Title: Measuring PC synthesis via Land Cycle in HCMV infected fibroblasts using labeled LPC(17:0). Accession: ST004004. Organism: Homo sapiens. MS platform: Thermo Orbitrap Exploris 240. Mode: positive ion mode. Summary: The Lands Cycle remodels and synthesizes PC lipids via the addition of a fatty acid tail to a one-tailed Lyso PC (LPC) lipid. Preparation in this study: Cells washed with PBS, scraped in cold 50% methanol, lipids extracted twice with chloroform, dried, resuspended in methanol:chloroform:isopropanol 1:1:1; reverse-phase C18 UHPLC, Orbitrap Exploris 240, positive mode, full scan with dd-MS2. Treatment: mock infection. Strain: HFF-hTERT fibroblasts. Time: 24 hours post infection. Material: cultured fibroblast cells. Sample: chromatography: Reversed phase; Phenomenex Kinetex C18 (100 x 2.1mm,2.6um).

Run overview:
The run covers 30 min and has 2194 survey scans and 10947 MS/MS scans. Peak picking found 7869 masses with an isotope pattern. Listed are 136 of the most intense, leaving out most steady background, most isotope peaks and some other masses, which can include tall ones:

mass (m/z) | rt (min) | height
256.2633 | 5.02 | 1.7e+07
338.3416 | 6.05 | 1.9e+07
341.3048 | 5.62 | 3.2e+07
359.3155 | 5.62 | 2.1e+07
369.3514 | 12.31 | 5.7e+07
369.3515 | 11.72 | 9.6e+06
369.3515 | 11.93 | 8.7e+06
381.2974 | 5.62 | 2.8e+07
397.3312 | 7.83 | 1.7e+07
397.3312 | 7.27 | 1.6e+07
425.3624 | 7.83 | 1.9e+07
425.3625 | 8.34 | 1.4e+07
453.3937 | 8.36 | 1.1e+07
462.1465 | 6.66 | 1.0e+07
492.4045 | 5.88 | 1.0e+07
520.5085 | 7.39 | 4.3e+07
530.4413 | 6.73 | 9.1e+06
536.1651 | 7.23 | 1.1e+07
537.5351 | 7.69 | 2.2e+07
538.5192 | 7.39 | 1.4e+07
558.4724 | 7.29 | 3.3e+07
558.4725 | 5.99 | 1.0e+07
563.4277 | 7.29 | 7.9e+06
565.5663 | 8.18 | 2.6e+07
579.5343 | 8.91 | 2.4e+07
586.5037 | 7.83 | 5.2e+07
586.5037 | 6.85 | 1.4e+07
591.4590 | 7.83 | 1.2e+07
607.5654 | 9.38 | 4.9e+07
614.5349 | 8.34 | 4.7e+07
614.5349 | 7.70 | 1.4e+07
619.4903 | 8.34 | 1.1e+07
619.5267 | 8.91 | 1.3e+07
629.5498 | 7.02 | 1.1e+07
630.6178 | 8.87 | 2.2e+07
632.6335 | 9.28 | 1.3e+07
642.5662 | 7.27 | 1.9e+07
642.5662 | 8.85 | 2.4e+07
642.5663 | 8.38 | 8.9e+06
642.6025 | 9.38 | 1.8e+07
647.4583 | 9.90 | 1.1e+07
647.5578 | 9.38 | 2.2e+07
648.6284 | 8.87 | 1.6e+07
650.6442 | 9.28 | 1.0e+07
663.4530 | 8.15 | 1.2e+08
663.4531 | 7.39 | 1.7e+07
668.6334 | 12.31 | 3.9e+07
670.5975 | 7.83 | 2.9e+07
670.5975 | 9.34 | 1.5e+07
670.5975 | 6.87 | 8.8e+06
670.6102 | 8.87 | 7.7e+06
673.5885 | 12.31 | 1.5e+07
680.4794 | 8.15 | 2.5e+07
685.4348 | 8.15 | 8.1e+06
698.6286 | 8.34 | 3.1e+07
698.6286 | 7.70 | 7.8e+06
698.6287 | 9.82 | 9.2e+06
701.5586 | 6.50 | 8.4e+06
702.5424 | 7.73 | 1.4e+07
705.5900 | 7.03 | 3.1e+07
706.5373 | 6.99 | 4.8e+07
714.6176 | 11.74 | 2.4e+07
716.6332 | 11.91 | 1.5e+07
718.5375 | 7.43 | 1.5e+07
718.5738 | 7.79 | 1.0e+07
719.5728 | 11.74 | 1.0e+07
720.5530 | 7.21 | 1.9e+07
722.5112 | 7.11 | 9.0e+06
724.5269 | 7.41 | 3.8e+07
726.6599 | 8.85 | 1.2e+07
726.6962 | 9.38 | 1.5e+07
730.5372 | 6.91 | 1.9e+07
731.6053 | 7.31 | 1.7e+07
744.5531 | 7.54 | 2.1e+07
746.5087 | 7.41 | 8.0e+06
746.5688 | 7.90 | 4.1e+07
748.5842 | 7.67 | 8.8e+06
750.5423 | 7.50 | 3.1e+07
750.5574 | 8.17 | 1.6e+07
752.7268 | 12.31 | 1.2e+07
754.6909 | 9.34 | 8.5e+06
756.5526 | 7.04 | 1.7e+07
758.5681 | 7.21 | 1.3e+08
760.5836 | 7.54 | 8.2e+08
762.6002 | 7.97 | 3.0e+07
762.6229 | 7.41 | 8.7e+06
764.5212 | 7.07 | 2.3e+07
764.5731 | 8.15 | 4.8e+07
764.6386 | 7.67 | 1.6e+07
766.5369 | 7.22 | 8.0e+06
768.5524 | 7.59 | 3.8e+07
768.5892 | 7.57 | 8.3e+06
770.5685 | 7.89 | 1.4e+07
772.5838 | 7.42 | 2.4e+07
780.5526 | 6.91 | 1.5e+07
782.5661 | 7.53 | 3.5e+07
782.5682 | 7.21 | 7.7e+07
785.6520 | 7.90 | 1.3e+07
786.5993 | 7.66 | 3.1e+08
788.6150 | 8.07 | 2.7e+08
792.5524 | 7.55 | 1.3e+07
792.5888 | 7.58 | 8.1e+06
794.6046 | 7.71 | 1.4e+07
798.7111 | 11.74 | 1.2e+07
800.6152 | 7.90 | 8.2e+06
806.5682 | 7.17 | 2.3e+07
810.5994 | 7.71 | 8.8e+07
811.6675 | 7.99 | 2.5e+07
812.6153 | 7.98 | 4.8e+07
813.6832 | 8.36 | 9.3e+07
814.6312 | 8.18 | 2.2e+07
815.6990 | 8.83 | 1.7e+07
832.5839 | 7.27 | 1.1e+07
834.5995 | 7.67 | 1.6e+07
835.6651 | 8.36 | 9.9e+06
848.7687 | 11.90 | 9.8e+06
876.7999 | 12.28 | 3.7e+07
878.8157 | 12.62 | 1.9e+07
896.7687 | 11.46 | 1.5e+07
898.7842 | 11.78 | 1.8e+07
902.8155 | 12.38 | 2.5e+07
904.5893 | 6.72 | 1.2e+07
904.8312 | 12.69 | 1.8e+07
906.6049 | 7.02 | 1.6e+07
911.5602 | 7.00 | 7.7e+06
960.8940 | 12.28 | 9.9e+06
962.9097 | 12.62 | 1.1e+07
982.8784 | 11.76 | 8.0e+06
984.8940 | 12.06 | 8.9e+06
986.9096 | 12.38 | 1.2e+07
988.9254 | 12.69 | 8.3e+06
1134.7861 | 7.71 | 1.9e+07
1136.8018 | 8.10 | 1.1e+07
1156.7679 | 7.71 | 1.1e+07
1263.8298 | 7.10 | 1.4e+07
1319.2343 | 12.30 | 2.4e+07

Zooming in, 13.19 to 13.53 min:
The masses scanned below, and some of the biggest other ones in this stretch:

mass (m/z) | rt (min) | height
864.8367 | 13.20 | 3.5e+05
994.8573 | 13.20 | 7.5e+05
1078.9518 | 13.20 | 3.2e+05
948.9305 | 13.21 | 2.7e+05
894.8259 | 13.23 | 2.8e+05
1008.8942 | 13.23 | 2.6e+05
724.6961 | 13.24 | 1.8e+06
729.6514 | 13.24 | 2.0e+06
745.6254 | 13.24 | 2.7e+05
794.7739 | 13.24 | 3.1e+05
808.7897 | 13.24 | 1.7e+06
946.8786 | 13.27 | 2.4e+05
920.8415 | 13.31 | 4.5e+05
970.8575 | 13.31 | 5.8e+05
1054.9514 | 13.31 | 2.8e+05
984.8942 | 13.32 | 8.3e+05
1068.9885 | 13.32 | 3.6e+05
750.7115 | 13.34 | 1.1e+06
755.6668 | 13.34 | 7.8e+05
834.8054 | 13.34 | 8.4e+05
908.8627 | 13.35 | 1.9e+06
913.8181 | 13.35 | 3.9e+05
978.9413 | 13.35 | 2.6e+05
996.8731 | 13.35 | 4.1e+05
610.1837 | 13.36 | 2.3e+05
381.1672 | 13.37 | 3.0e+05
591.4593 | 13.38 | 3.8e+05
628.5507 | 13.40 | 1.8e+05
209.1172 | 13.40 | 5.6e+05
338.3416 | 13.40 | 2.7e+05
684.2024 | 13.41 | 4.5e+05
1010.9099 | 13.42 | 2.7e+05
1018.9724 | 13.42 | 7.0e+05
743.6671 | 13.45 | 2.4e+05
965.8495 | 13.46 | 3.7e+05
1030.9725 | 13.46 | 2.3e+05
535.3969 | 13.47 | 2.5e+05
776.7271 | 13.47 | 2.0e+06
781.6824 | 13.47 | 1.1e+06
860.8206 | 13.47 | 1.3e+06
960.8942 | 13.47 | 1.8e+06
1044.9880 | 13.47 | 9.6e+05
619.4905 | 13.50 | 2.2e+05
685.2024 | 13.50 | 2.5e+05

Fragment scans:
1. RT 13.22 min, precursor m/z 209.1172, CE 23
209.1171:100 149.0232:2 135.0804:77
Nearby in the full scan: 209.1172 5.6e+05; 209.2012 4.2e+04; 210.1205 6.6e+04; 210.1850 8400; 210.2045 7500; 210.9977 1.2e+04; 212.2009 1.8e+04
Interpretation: Likely formula C12H16O3 ([M+H]+, ion C12H17O3+).
Assigned peaks:
  135.0804: C9H11O+ (C3H6O2 lost)
  209.1171: C12H17O3+ precursor

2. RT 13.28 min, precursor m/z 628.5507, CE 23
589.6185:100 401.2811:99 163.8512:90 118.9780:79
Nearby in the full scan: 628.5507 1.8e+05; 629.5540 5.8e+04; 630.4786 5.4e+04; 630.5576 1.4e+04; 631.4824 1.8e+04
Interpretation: Best ion formula, uncertain: C37H74NO6+. This scan alone may not settle the call. Some main peaks are unassigned, so the spectrum may be mixed.

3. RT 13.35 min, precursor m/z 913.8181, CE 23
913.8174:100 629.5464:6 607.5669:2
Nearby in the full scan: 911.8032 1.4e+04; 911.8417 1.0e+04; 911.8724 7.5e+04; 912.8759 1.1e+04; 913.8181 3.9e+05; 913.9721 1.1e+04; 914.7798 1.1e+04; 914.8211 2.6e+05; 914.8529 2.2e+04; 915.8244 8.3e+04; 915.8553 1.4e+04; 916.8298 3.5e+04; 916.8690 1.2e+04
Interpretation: Composition C57H110NaO6+; not identified further.
Assigned peaks:
  607.5669: C39H75O4+
  629.5464: C39H74NaO4+
  913.8174: C57H110NaO6+ precursor

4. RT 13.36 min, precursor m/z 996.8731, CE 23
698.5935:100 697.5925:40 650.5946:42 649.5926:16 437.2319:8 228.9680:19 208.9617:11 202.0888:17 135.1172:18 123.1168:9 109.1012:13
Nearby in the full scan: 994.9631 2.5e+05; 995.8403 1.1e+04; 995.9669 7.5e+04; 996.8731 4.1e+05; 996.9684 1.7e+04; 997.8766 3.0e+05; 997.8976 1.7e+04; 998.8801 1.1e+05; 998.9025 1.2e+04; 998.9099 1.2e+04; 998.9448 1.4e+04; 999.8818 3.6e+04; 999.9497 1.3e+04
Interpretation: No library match. No confident formula.

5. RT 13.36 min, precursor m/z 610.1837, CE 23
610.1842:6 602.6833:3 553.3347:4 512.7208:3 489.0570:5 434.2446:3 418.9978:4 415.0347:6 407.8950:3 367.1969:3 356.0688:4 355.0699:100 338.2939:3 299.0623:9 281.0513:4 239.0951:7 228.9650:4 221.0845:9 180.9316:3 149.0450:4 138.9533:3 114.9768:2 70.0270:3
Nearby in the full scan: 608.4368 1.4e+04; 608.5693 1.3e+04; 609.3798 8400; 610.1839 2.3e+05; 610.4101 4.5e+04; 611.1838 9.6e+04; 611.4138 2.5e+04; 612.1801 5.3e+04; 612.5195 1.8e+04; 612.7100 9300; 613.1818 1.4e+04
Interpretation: Likely siloxane background ion.

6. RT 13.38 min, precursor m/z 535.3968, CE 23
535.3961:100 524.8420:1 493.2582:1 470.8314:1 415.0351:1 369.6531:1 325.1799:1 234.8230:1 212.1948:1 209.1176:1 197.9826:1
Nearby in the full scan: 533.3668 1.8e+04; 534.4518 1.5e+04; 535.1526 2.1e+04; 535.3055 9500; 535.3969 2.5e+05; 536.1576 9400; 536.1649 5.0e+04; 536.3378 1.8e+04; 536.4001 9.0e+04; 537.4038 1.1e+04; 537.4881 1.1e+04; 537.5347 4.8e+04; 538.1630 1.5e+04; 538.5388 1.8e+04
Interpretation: Best ion formula, uncertain: C30H56NaO6+. This ion alone may not settle the call.

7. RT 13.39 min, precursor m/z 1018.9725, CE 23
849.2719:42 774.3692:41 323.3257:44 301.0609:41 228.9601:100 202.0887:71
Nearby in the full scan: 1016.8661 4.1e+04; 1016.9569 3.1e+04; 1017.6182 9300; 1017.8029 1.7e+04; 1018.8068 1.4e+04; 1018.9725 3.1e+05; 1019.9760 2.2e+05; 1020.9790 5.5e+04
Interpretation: Best ion formula, uncertain: C65H128NO6+. Some main peaks are unassigned, so the spectrum may be mixed.

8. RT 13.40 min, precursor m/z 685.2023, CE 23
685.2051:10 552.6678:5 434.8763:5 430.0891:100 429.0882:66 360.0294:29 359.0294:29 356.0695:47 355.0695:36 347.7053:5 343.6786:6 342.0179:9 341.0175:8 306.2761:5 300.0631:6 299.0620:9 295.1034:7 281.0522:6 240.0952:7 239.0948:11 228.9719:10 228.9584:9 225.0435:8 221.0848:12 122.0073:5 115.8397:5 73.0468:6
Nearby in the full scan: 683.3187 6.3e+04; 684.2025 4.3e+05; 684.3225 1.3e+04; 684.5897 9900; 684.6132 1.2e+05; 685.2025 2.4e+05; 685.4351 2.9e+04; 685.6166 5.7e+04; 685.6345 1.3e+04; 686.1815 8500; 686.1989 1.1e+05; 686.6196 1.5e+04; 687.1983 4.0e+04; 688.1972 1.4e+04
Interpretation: Likely siloxane background ion.

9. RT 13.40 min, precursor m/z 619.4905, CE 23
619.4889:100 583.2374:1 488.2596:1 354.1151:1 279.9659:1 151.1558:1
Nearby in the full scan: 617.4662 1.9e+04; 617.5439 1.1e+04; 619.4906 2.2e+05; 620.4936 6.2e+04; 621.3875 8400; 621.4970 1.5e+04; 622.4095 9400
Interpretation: Composition C36H68NaO6+; not identified further. This ion alone may not settle the call.

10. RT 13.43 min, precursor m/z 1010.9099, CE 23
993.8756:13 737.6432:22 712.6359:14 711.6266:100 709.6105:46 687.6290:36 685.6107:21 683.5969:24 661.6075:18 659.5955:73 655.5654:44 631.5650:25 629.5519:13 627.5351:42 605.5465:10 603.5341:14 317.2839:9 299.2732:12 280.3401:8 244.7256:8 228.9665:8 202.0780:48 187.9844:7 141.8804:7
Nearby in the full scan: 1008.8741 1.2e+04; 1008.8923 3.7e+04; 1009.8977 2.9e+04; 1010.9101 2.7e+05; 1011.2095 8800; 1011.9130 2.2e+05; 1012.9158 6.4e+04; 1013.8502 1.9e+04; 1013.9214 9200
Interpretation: triacylglycerol; TG 62:5; C65H116O6; [M+NH4]+.
Assigned peaks:
  202.0780: C16H10+•
  299.2732: C22H35+
  317.2839: C22H37O+
  603.5341: C39H71O4+
  627.5351: C41H71O4+
  629.5519: C41H73O4+
  631.5650: C41H75O4+
  655.5654: C43H75O4+
  659.5955: C43H79O4+
  683.5969: C45H79O4+
  685.6107: C45H81O4+
  687.6290: C45H83O4+
  709.6105: C47H81O4+
  711.6266: C47H83O4+
  712.6359: C47H84O4+•
  737.6432: C49H85O4+

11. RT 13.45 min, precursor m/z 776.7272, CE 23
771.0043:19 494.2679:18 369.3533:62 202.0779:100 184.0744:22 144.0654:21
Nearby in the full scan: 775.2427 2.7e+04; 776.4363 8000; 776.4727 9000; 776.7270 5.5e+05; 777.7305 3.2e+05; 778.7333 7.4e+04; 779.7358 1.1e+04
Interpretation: Best ion formula, uncertain: C53H94NO2+. This scan alone may not settle the call.

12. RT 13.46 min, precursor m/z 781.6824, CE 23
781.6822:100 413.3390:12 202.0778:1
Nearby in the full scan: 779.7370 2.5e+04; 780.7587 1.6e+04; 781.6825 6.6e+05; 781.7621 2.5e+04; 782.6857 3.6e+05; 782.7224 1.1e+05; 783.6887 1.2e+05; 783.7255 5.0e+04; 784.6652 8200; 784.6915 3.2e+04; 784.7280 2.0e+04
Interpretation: A weak lead: CE 26:3, C53H90O2, [M+Na]+. This ion alone may not settle the call.
Assigned peaks:
  413.3390: C26H46NaO2+
  781.6822: C53H90NaO2+ precursor

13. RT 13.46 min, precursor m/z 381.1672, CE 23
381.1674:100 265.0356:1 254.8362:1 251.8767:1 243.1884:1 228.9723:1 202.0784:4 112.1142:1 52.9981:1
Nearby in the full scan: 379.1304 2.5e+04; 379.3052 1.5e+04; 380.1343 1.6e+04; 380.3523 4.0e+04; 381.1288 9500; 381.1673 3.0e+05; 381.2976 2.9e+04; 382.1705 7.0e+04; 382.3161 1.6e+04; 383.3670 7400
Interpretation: Best ion formula, uncertain: C21H26NaO5+. This ion alone may not settle the call.

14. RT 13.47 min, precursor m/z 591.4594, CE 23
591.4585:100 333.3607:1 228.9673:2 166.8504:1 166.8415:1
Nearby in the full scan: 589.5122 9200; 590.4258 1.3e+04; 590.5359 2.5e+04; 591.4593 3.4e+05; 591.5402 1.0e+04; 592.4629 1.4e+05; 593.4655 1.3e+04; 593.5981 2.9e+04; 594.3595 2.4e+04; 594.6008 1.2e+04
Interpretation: Composition C34H64NaO6+; not identified further. This ion alone may not settle the call.

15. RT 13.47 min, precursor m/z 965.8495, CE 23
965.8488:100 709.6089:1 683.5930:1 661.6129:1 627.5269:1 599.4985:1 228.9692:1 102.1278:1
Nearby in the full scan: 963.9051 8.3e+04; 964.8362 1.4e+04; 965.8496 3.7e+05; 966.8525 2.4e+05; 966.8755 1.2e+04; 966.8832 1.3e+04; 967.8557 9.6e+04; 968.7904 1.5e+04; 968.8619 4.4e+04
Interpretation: Composition C61H114NaO6+; not identified further. This ion alone may not settle the call.

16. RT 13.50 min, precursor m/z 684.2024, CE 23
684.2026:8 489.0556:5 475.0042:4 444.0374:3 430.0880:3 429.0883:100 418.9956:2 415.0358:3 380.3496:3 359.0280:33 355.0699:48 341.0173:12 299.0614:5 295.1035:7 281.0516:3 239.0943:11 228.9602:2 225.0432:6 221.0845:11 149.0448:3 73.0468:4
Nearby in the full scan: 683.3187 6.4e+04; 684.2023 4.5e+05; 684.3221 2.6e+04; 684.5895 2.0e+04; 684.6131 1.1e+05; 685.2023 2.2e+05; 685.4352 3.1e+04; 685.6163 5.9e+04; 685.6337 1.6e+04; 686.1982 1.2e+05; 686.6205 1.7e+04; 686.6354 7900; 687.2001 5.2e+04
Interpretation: Likely siloxane background ion.

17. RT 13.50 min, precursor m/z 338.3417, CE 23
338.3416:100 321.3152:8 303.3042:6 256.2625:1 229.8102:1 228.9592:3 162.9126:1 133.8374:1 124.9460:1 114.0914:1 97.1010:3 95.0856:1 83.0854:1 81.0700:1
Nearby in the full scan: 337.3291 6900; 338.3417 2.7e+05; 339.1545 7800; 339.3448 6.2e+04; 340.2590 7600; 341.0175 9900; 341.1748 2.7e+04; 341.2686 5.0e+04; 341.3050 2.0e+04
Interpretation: A weak lead: FA 22:1 amide, C22H43NO, [M+H]+.
Assigned peaks:
  81.0700: C6H9+
  83.0854: C6H11+
  95.0856: C7H11+
  97.1010: C7H13+
  114.0914: C6H12NO+
  256.2625: C16H34NO+ (C6H10 lost)
  303.3042: C22H39+ (H2O + NH3 lost)
  321.3152: C22H41O+ (NH3 lost)
  338.3416: C22H44NO+ precursor

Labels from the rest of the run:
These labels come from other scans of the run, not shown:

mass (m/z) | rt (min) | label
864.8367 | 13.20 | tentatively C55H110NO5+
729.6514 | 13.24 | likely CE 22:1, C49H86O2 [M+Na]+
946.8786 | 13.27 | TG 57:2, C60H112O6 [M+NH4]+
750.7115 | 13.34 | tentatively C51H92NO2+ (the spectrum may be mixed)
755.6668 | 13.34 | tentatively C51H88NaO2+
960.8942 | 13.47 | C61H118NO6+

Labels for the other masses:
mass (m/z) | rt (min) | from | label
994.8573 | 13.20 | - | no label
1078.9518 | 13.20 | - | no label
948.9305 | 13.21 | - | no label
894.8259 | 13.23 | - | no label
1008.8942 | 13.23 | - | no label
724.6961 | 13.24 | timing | probably [M+NH4]+ of the molecule that gives 729.6514 (likely CE 22:1)
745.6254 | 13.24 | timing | probably [M+K]+ of the molecule that gives 729.6514 (likely CE 22:1)
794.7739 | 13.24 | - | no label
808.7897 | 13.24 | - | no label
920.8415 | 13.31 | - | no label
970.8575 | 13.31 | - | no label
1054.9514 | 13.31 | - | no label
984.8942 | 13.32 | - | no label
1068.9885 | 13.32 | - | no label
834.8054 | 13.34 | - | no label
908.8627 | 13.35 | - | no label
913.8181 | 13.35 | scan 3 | C57H110NaO6+
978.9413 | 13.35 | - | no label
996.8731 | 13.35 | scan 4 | no label
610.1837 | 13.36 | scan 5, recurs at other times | probably a siloxane background ion (perhaps background, or a peak's tail)
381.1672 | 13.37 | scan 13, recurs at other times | tentatively C21H26NaO5+ (perhaps background, or a peak's tail)
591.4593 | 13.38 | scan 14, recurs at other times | probably C34H64NaO6+ (perhaps background, or a peak's tail)
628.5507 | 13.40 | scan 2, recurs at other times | tentatively C37H74NO6+ (the spectrum may be mixed) (perhaps background, or a peak's tail)
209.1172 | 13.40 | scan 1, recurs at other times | probably C12H16O3 [M+H]+ (perhaps background, or a peak's tail)
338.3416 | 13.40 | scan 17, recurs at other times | tentatively FA 22:1 amide, C22H43NO [M+H]+, usually a lab contaminant (perhaps background, or a peak's tail)
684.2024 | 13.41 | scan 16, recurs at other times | probably a siloxane background ion (perhaps background, or a peak's tail)
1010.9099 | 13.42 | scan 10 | TG 62:5, C65H116O6 [M+NH4]+
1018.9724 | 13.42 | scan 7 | tentatively C65H128NO6+ (the spectrum may be mixed)
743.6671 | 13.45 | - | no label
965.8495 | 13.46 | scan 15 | probably C61H114NaO6+
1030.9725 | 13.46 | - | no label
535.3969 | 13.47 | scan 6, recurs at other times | tentatively C30H56NaO6+ (perhaps background, or a peak's tail)
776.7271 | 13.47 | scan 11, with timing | probably [M+NH4]+ of the molecule that gives 781.6824 (tentatively CE 26:3)
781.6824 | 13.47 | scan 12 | tentatively CE 26:3, C53H90O2 [M+Na]+
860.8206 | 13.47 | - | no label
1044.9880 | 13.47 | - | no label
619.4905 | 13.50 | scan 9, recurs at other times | probably C36H68NaO6+ (perhaps background, or a peak's tail)
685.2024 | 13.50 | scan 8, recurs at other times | probably a siloxane background ion (perhaps background, or a peak's tail)

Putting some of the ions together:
- At 13.24 min, 3 masses probably come from one molecule, likely CE 22:1 (C49H86O2): 729.6514 [M+Na]+, 724.6961 [M+NH4]+ and 745.6254 [M+K]+.
- At 13.47 min, 2 masses probably come from one molecule, tentatively CE 26:3 (C53H90O2): 781.6824 [M+Na]+ and 776.7271 [M+NH4]+.